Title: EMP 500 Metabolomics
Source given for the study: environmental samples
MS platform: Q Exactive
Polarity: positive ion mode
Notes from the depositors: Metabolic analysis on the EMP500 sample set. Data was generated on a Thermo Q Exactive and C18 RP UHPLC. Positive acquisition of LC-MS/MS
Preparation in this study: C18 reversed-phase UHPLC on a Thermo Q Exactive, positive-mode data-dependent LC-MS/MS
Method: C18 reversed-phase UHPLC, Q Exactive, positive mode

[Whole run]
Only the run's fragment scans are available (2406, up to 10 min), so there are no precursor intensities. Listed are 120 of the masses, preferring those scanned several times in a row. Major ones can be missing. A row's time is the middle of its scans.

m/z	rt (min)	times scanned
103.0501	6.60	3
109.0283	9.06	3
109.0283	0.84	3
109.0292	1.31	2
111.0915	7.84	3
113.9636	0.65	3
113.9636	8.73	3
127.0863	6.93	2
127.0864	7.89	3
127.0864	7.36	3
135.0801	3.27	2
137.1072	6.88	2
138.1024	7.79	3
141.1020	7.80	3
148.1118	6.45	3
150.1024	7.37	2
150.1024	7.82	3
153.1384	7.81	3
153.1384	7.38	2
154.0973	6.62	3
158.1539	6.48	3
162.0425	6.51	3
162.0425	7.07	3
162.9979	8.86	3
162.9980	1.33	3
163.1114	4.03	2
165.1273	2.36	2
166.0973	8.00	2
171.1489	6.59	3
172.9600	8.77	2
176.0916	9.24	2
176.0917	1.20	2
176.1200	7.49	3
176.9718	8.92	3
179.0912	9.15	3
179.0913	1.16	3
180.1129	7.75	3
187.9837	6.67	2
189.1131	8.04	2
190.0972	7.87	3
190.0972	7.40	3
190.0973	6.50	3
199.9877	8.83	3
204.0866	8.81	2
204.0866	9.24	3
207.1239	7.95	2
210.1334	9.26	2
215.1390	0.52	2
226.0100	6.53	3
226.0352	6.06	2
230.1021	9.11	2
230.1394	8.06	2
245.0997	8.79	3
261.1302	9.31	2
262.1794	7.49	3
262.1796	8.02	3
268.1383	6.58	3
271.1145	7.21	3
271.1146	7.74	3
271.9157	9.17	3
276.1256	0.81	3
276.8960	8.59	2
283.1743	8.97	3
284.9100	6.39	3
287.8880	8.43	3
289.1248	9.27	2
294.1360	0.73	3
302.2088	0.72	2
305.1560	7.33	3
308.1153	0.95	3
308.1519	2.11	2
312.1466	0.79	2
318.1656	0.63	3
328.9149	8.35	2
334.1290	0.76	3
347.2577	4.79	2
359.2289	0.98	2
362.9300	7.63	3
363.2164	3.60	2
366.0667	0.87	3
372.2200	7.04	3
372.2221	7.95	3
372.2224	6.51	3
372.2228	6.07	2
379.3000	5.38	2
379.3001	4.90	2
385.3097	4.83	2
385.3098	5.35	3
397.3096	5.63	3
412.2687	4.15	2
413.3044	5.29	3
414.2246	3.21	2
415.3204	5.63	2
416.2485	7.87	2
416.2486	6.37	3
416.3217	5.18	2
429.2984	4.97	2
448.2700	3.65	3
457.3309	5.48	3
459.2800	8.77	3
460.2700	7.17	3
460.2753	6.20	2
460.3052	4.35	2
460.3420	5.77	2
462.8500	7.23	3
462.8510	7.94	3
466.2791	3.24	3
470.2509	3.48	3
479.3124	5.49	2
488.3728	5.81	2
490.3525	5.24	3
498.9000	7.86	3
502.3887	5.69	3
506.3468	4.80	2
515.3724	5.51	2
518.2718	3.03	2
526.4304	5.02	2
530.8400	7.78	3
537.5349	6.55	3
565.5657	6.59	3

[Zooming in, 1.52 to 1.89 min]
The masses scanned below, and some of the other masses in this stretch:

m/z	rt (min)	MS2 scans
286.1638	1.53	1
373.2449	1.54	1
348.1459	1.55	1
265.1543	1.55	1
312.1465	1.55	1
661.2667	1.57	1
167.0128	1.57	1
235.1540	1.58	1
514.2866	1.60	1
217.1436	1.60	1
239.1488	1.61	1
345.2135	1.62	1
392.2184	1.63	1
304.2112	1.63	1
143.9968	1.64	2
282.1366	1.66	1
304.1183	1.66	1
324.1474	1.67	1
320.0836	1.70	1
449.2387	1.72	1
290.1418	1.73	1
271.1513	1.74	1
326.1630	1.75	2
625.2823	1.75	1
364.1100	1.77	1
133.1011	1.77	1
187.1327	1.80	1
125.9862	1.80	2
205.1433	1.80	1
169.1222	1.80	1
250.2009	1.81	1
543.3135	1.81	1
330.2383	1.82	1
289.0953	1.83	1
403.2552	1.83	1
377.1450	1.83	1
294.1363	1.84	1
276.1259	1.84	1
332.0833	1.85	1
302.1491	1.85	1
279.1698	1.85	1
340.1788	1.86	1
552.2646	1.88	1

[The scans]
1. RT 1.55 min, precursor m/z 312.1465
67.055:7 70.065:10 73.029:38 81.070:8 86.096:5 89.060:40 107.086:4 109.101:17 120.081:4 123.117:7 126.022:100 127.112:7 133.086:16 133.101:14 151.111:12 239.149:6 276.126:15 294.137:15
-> Ion C12H26NO6S+, likely [M+H]+ of C12H25NO6S; structure open. Class: Fatty Acyls.
Peaks:
  m/z 67.055 C5H7+
  m/z 70.065 C4H8N+
  m/z 73.029 C3H5O2+
  m/z 81.070 C6H9+
  m/z 86.096 C5H12N+
  m/z 89.060 C4H9O2+
  m/z 107.086 C8H11+
  m/z 109.101 C8H13+
  m/z 120.081 C8H10N+
  m/z 123.117 C9H15+
  m/z 126.022 C2H8NO3S+
  m/z 127.112 C8H15O+
  m/z 133.086 C6H13O3+
  m/z 133.101 C10H13+
  m/z 151.111 C10H15O+
  m/z 239.149 C10H23O6+ (C2H3NS lost)
  m/z 276.126 C12H22NO4S+ (2 H2O lost)
  m/z 294.137 C12H24NO5S+ (H2O lost)

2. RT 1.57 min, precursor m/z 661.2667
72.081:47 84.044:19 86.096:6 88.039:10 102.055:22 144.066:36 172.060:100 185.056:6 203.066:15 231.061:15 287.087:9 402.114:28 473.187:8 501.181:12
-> Low-mass fragments fit 144.066 C6H10NO3+, 102.055 C4H8NO2+, 88.039 C3H6NO2+, 86.096 C5H12N+, 84.044 C4H6NO+, 72.081 C4H10N+. No confident formula. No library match.

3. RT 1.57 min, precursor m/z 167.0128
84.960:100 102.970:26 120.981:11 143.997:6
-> Reads as inorganic or metal-containing ion.

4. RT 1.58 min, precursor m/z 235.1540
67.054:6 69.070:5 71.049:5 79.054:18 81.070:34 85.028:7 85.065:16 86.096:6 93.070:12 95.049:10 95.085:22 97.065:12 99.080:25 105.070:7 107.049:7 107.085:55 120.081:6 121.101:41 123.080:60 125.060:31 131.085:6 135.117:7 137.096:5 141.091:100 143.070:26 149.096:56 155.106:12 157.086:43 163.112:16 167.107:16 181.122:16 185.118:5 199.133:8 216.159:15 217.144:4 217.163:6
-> Ion C11H23O5+, likely [M+H]+ of C11H22O5; structure open.
Peaks:
  m/z 67.054 C5H7+
  m/z 69.070 C5H9+
  m/z 71.049 C4H7O+
  m/z 79.054 C6H7+
  m/z 81.070 C6H9+
  m/z 85.028 C4H5O2+
  m/z 85.065 C5H9O+
  m/z 93.070 C7H9+
  m/z 95.049 C6H7O+
  m/z 95.085 C7H11+
  m/z 97.065 C6H9O+
  m/z 99.080 C6H11O+
  m/z 105.070 C8H9+
  m/z 107.049 C7H7O+
  m/z 107.085 C8H11+
  m/z 121.101 C9H13+
  m/z 123.080 C8H11O+
  m/z 125.060 C7H9O2+
  m/z 131.085 C10H11+
  m/z 135.117 C10H15+
  m/z 137.096 C9H13O+
  m/z 141.091 C8H13O2+
  m/z 149.096 C10H13O+
  m/z 155.106 C9H15O2+
  m/z 157.086 C8H13O3+
  m/z 163.112 C11H15O+
  m/z 167.107 C10H15O2+
  m/z 181.122 C11H17O2+ (3 H2O lost)
  m/z 185.118 C10H17O3+
  m/z 199.133 C11H19O3+ (2 H2O lost)
  m/z 217.144 C11H21O4+ (H2O lost)
Structure candidates for C11H22O5 [M+H]+, most likely first:
  Methyl 3,7,9-trihydroxydecanoate, COC(=O)CC(O)CCCC(O)CC(C)O 10%
  other 90%

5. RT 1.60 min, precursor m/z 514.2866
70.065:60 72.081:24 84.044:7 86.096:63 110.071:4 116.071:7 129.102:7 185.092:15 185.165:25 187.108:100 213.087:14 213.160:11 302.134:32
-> Ion C23H40N5O8+, likely [M+H]+ of C23H39N5O8; structure open. Class: Polypeptides.
Peaks:
  m/z 70.065 C4H8N+
  m/z 72.081 C4H10N+
  m/z 84.044 C4H6NO+
  m/z 86.096 C5H12N+
  m/z 110.071 C5H8N3+
  m/z 116.071 C5H10NO2+
  m/z 129.102 C6H13N2O+
  m/z 185.092 C8H13N2O3+
  m/z 185.165 C10H21N2O+
  m/z 187.108 C8H15N2O3+
  m/z 213.087 C9H13N2O4+
  m/z 213.160 C11H21N2O2+
  m/z 302.134 C12H20N3O6+

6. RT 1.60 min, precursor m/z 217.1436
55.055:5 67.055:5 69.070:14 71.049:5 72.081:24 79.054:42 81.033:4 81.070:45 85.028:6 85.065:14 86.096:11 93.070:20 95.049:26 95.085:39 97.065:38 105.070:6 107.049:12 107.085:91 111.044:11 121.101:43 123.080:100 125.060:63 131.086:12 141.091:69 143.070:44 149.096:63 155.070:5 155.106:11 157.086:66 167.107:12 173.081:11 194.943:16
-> Appears at about the same time as scan 4, and together they fit one molecule, C11H22O5, as [M+H]+ there and [M+H-H2O]+ here. Going by this scan only: Low-mass fragments fit 157.086 C8H13O3+, 143.070 C7H11O3+, 141.091 C8H13O2+, 97.065 C6H9O+, 95.085 C7H11+, 86.096 C5H12N+, 85.065 C5H9O+, 85.028 C4H5O2+, 81.070 C6H9+, 72.081 C4H10N+, 71.049 C4H7O+, 69.070 C5H9+, 67.055 C5H7+. No confident formula. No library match.

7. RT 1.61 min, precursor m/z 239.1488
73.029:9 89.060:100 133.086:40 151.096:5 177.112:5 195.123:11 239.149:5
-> Likely pentaethylene glycol, OCCOCCOCCOCCOCCO (C10H22O6, [M+H]+). Class: Organooxygen compounds.
Peaks:
  m/z 73.029 C3H5O2+
  m/z 89.060 C4H9O2+
  m/z 133.086 C6H13O3+
  m/z 151.096 C6H15O4+ (C4H8O2 lost)
  m/z 177.112 C8H17O4+ (C2H6O2 lost)
  m/z 195.123 C8H19O5+ (C2H4O lost)
  m/z 239.149 precursor
Structure candidates for C10H22O6 [M+H]+, most likely first:
  pentaethylene glycol, OCCOCCOCCOCCOCCO 88%
  other 12%

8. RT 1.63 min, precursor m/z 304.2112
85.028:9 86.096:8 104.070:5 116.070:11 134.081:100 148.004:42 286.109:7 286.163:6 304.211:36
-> Composition C15H30NO5+; not identified further. This ion alone may not settle the call.
Peaks:
  m/z 85.028 C4H5O2+
  m/z 86.096 C5H12N+
  m/z 104.070 C4H10NO2+
  m/z 116.070 C5H10NO2+
  m/z 134.081 C5H12NO3+
  m/z 304.211 precursor

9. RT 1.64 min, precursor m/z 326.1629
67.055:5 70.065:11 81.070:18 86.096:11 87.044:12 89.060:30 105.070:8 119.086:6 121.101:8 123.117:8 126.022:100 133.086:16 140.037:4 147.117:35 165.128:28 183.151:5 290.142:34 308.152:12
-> Ion C13H28NO6S+, likely [M+H]+ of C13H27NO6S; structure open. Class: Fatty Acyls.
Peaks:
  m/z 67.055 C5H7+
  m/z 70.065 C4H8N+
  m/z 81.070 C6H9+
  m/z 86.096 C5H12N+
  m/z 87.044 C4H7O2+
  m/z 89.060 C4H9O2+
  m/z 105.070 C8H9+
  m/z 119.086 C9H11+
  m/z 121.101 C9H13+
  m/z 123.117 C9H15+
  m/z 126.022 C2H8NO3S+
  m/z 133.086 C6H13O3+
  m/z 140.037 C3H10NO3S+
  m/z 147.117 C11H15+
  m/z 165.128 C11H17O+
  m/z 290.142 C13H24NO4S+ (2 H2O lost)
  m/z 308.152 C13H26NO5S+ (H2O lost)

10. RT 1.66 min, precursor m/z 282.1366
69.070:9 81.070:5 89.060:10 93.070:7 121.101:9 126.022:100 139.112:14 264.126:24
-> Ion C11H24NO5S+, likely [M+H]+ of C11H23NO5S; structure open. Class: Fatty Acyls.
Peaks:
  m/z 69.070 C5H9+
  m/z 81.070 C6H9+
  m/z 89.060 C4H9O2+
  m/z 93.070 C7H9+
  m/z 121.101 C9H13+
  m/z 126.022 C2H8NO3S+
  m/z 139.112 C9H15O+
  m/z 264.126 C11H22NO4S+ (H2O lost)
Structure candidates for C11H23NO5S [M+H]+, most likely first:
  CCCCCCC(O)CC(=O)NCCS(=O)(=O)O (in silico) 9%
  CCCCCC(O)CCC(=O)NCCS(=O)(=O)O (in silico) 3%
  other 88%

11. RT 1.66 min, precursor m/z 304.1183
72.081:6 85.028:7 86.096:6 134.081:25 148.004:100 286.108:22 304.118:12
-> Elutes with scan 10, and together they fit one molecule, C11H23NO5S, as [M+H]+ there and [M+Na]+ here. The ion is then C11H23NNaO5S+.
Peaks:
  m/z 72.081 C4H10N+
  m/z 85.028 C4H5O2+
  m/z 86.096 C5H12N+
  m/z 134.081 C5H12NO3+
  m/z 286.108 C11H21NNaO4S+ (H2O lost)
  m/z 304.118 precursor
Structure candidates for C11H23NO5S [M+Na]+, most likely first:
  CCCCCCC(O)CC(=O)NCCS(=O)(=O)O (in silico) 10%
  other 90%

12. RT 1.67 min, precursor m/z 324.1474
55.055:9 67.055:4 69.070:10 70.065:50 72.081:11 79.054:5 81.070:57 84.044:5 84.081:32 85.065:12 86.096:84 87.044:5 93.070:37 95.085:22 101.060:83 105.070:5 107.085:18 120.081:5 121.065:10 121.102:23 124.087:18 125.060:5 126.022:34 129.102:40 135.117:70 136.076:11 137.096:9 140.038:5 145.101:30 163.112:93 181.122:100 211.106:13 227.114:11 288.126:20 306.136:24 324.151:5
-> Precursor loses H2O to 306.136, 2 H2O to 288.126. Candidate ion formulas, none certain: C13H26NO6S+, score 0.57. If right, neutral C13H25NO6S, [M+H]+. Under C13H26NO6S+: fragment formulas: 306.136 C13H24NO5S+, 288.126 C13H22NO4S+, 181.122 C11H17O2+, 163.112 C11H15O+, 145.101 C11H13+, 140.038 C3H10NO3S+, 137.096 C9H13O+, 136.076 C8H10NO+, 135.117 C10H15+, 126.022 C2H8NO3S+, 125.060 C7H9O2+, 121.102 C9H13+, 121.065 C8H9O+, 120.081 C8H10N+, 107.085 C8H11+, 105.070 C8H9+, 101.060 C5H9O2+, 95.085 C7H11+, 93.070 C7H9+, 87.044 C4H7O2+, 86.096 C5H12N+, 85.065 C5H9O+, 84.081 C5H10N+, 84.044 C4H6NO+, 81.070 C6H9+, 79.054 C6H7+, 72.081 C4H10N+, 70.065 C4H8N+, 69.070 C5H9+, 67.055 C5H7+, 55.055 C4H7+. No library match.

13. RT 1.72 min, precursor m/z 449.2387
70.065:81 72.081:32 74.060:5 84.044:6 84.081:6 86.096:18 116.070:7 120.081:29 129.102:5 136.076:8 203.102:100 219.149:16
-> Ion C22H33N4O6+, likely [M+H]+ of C22H32N4O6; structure open. Class: Polypeptides.
Peaks:
  m/z 70.065 C4H8N+
  m/z 72.081 C4H10N+
  m/z 74.060 C3H8NO+
  m/z 84.044 C4H6NO+
  m/z 84.081 C5H10N+
  m/z 86.096 C5H12N+
  m/z 116.070 C5H10NO2+
  m/z 120.081 C8H10N+
  m/z 129.102 C6H13N2O+
  m/z 136.076 C8H10NO+
  m/z 203.102 C8H15N2O4+
  m/z 219.149 C13H19N2O+
Structure candidates for C22H32N4O6 [M+H]+, most likely first:
  CC(C)C(N)C(=O)NC(Cc1ccccc1)C(=O)N1CCCC1C(=O)NC(CO)C(=O)O (in silico) 21%
  other 79%

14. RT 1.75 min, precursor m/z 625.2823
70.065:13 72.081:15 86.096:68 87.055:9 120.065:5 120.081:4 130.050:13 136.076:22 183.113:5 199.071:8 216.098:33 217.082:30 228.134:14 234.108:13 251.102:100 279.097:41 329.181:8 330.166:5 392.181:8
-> Ion C27H41N6O11+, likely [M+H]+ of C27H40N6O11; structure open.
Peaks:
  m/z 70.065 C4H8N+
  m/z 72.081 C4H10N+
  m/z 86.096 C5H12N+
  m/z 87.055 C3H7N2O+
  m/z 120.065 C4H10NO3+
  m/z 120.081 C8H10N+
  m/z 130.050 C5H8NO3+
  m/z 136.076 C8H10NO+
  m/z 183.113 C9H15N2O2+
  m/z 199.071 C8H11N2O4+
  m/z 216.098 C8H14N3O4+
  m/z 217.082 C8H13N2O5+
  m/z 228.134 C10H18N3O3+
  m/z 234.108 C8H16N3O5+
  m/z 251.102 C12H15N2O4+
  m/z 279.097 C13H15N2O5+
  m/z 330.166 C14H24N3O6+
  m/z 392.181 C19H26N3O6+
Structure candidates for C27H40N6O11 [M+H]+, most likely first:
  CC(C)CC(NC(=O)C(Cc1ccc(O)cc1)NC(=O)C(CC(=O)O)NC(=O)C(N)CCC(N)=O)C(=O)NC(CO)C(=O)O 14%
  CC(C)CC(N)C(=O)NC(CC(=O)O)C(=O)NC(Cc1ccc(O)cc1)C(=O)NC(CO)C(=O)NC(CCC(N)=O)C(=O)O 6%
  CCC(C)C(NC(=O)C(Cc1ccc(O)cc1)NC(=O)C(N)CC(=O)O)C(=O)NC(CO)C(=O)NC(CCC(N)=O)C(=O)O (in silico) 3%
  other 77%

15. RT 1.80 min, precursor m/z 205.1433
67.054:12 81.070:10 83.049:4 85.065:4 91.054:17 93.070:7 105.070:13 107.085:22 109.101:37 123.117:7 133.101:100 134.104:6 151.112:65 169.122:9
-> Ion C10H21O4+, likely [M+H]+ of C10H20O4; structure open.
Peaks:
  m/z 67.054 C5H7+
  m/z 81.070 C6H9+
  m/z 83.049 C5H7O+
  m/z 85.065 C5H9O+
  m/z 91.054 C7H7+
  m/z 93.070 C7H9+
  m/z 105.070 C8H9+
  m/z 107.085 C8H11+
  m/z 109.101 C8H13+
  m/z 123.117 C9H15+
  m/z 133.101 C10H13+
  m/z 151.112 C10H15O+ (3 H2O lost)
  m/z 169.122 C10H17O2+ (2 H2O lost)

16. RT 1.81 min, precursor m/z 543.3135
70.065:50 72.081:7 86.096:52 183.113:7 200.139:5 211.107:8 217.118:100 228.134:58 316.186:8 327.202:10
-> Ion C24H43N6O8+, likely [M+H]+ of C24H42N6O8; structure open. Class: Carboxylic acids and derivatives.
Peaks:
  m/z 70.065 C4H8N+
  m/z 72.081 C4H10N+
  m/z 86.096 C5H12N+
  m/z 183.113 C9H15N2O2+
  m/z 200.139 C9H18N3O2+
  m/z 211.107 C10H15N2O3+
  m/z 217.118 C9H17N2O4+
  m/z 228.134 C10H18N3O3+
  m/z 316.186 C14H26N3O5+
Structure candidates for C24H42N6O8 [M+H]+, most likely first:
  CC(C)C(N)C(=O)NC(CCC(N)=O)C(=O)NC(C(=O)N1CCCC1C(=O)NC(C(=O)O)C(C)O)C(C)C (in silico) 10%
  other 90%

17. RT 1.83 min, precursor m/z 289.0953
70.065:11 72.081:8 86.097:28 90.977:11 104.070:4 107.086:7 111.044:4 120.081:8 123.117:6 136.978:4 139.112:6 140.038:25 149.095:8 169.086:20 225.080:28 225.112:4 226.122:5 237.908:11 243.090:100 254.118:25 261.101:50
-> Precursor loses CO to 261.101, CH2O2 to 243.090, CH2O2 + H2O to 225.080. Low-mass fragments fit 169.086 C9H13O3+, 139.112 C9H15O+, 123.117 C9H15+, 120.081 C8H10N+, 107.086 C8H11+, 86.097 C5H12N+, 72.081 C4H10N+, 70.065 C4H8N+. Candidate ion formulas, none certain: C10H17N4O4S+, score 0.23. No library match.

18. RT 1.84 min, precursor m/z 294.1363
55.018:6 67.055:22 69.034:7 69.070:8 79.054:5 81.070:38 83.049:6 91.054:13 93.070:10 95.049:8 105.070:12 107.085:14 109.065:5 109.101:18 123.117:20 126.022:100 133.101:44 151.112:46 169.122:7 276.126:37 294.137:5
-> Tentatively the lipid FA 10:1;O amide of taurine (C12H23NO5S, [M+H]+).
Peaks:
  m/z 55.018 C3H3O+
  m/z 67.055 C5H7+
  m/z 69.034 C4H5O+
  m/z 69.070 C5H9+
  m/z 79.054 C6H7+
  m/z 81.070 C6H9+
  m/z 83.049 C5H7O+
  m/z 91.054 C7H7+
  m/z 93.070 C7H9+
  m/z 95.049 C6H7O+
  m/z 105.070 C8H9+
  m/z 107.085 C8H11+
  m/z 109.065 C7H9O+
  m/z 109.101 C8H13+
  m/z 123.117 C9H15+
  m/z 126.022 C2H8NO3S+
  m/z 133.101 C10H13+
  m/z 151.112 C10H15O+
  m/z 169.122 C10H17O2+
  m/z 276.126 C12H22NO4S+ (H2O lost)
  m/z 294.137 precursor

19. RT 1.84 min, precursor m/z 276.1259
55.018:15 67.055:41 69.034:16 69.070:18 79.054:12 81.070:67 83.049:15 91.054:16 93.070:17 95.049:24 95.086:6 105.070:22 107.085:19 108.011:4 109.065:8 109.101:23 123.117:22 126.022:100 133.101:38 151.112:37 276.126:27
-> Comes out with scan 18, and together they fit one molecule, C12H23NO5S, as [M+H]+ there and [M+H-H2O]+ here. The ion is then C12H22NO4S+.
Peaks:
  m/z 55.018 C3H3O+
  m/z 67.055 C5H7+
  m/z 69.034 C4H5O+
  m/z 69.070 C5H9+
  m/z 79.054 C6H7+
  m/z 81.070 C6H9+
  m/z 83.049 C5H7O+
  m/z 91.054 C7H7+
  m/z 93.070 C7H9+
  m/z 95.049 C6H7O+
  m/z 95.086 C7H11+
  m/z 105.070 C8H9+
  m/z 107.085 C8H11+
  m/z 108.011 C2H6NO2S+
  m/z 109.065 C7H9O+
  m/z 109.101 C8H13+
  m/z 123.117 C9H15+
  m/z 126.022 C2H8NO3S+
  m/z 133.101 C10H13+
  m/z 151.112 C10H15O+
  m/z 276.126 precursor

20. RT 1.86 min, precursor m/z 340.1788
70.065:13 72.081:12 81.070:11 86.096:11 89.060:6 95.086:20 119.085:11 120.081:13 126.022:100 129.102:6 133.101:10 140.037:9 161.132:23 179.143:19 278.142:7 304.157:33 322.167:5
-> Ion C14H30NO6S+, likely [M+H]+ of C14H29NO6S; structure open. Class: Fatty Acyls.
Peaks:
  m/z 70.065 C4H8N+
  m/z 72.081 C4H10N+
  m/z 81.070 C6H9+
  m/z 86.096 C5H12N+
  m/z 89.060 C4H9O2+
  m/z 95.086 C7H11+
  m/z 119.085 C9H11+
  m/z 120.081 C8H10N+
  m/z 126.022 C2H8NO3S+
  m/z 133.101 C10H13+
  m/z 140.037 C3H10NO3S+
  m/z 161.132 C12H17+
  m/z 179.143 C12H19O+
  m/z 278.142 C12H24NO4S+ (C2H6O2 lost)
  m/z 304.157 C14H26NO4S+ (2 H2O lost)
  m/z 322.167 C14H28NO5S+ (H2O lost)

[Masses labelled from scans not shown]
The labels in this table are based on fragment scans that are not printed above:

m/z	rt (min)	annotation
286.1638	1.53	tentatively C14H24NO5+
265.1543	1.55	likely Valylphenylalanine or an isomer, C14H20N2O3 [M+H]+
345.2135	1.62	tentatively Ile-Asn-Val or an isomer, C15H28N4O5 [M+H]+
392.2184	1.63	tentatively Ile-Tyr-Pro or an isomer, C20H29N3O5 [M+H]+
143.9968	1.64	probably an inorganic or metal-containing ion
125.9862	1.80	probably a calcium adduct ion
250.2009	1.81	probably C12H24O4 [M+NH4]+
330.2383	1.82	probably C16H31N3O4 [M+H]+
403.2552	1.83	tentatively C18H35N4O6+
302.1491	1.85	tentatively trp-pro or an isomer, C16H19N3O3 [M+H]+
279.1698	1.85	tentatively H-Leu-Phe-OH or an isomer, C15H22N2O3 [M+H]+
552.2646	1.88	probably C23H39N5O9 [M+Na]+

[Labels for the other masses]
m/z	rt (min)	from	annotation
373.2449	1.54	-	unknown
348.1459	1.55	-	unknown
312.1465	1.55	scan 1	probably C12H25NO6S [M+H]+
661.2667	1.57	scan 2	unknown
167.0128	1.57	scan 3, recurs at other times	probably an inorganic or metal-containing ion (perhaps background, or a peak's tail)
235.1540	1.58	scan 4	probably C11H22O5 [M+H]+
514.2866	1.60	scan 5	probably C23H39N5O8 [M+H]+
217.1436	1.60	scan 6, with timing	probably [M+H-H2O]+ of the molecule that gives 235.1540 (C11H22O5)
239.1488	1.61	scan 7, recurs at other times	likely pentaethylene glycol, C10H22O6 [M+H]+, usually a lab contaminant (perhaps background, or a peak's tail)
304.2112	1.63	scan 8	probably C15H30NO5+
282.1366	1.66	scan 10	probably C11H23NO5S [M+H]+
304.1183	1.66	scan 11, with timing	probably [M+Na]+ of the molecule that gives 282.1366 (C11H23NO5S)
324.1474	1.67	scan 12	unknown
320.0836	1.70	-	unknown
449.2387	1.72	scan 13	probably C22H32N4O6 [M+H]+
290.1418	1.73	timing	probably [M+H-2H2O]+ of the molecule that gives 326.1630 (C13H27NO6S)
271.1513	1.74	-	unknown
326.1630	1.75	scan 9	probably C13H27NO6S [M+H]+
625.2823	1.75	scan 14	probably C27H40N6O11 [M+H]+
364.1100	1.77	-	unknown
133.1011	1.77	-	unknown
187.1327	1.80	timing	probably [M+H-H2O]+ of the molecule that gives 205.1433 (C10H20O4)
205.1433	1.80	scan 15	probably C10H20O4 [M+H]+
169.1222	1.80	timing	probably [M+H-2H2O]+ of the molecule that gives 205.1433 (C10H20O4)
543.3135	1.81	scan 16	probably C24H42N6O8 [M+H]+
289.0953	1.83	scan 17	unknown
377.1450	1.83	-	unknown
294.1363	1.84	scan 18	tentatively FA 10:1;O amide of taurine, C12H23NO5S [M+H]+
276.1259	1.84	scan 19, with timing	probably [M+H-H2O]+ of the molecule that gives 294.1363 (tentatively FA 10:1;O amide of taurine)
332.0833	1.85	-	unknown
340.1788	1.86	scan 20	probably C14H29NO6S [M+H]+

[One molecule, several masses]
- At 1.58 min, 2 masses probably come from one molecule, C11H22O5: 235.1540 [M+H]+ and 217.1436 [M+H-H2O]+.
- At 1.66 min, 2 masses probably come from one molecule, C11H23NO5S: 282.1366 [M+H]+ and 304.1183 [M+Na]+.
- At 1.75 min, 2 masses probably come from one molecule, C13H27NO6S: 326.1630 [M+H]+ and 290.1418 [M+H-2H2O]+.
- At 1.80 min, 3 masses probably come from one molecule, C10H20O4: 205.1433 [M+H]+, 187.1327 [M+H-H2O]+ and 169.1222 [M+H-2H2O]+.
- At 1.84 min, 2 masses probably come from one molecule, tentatively FA 10:1;O amide of taurine (C12H23NO5S): 294.1363 [M+H]+ and 276.1259 [M+H-H2O]+.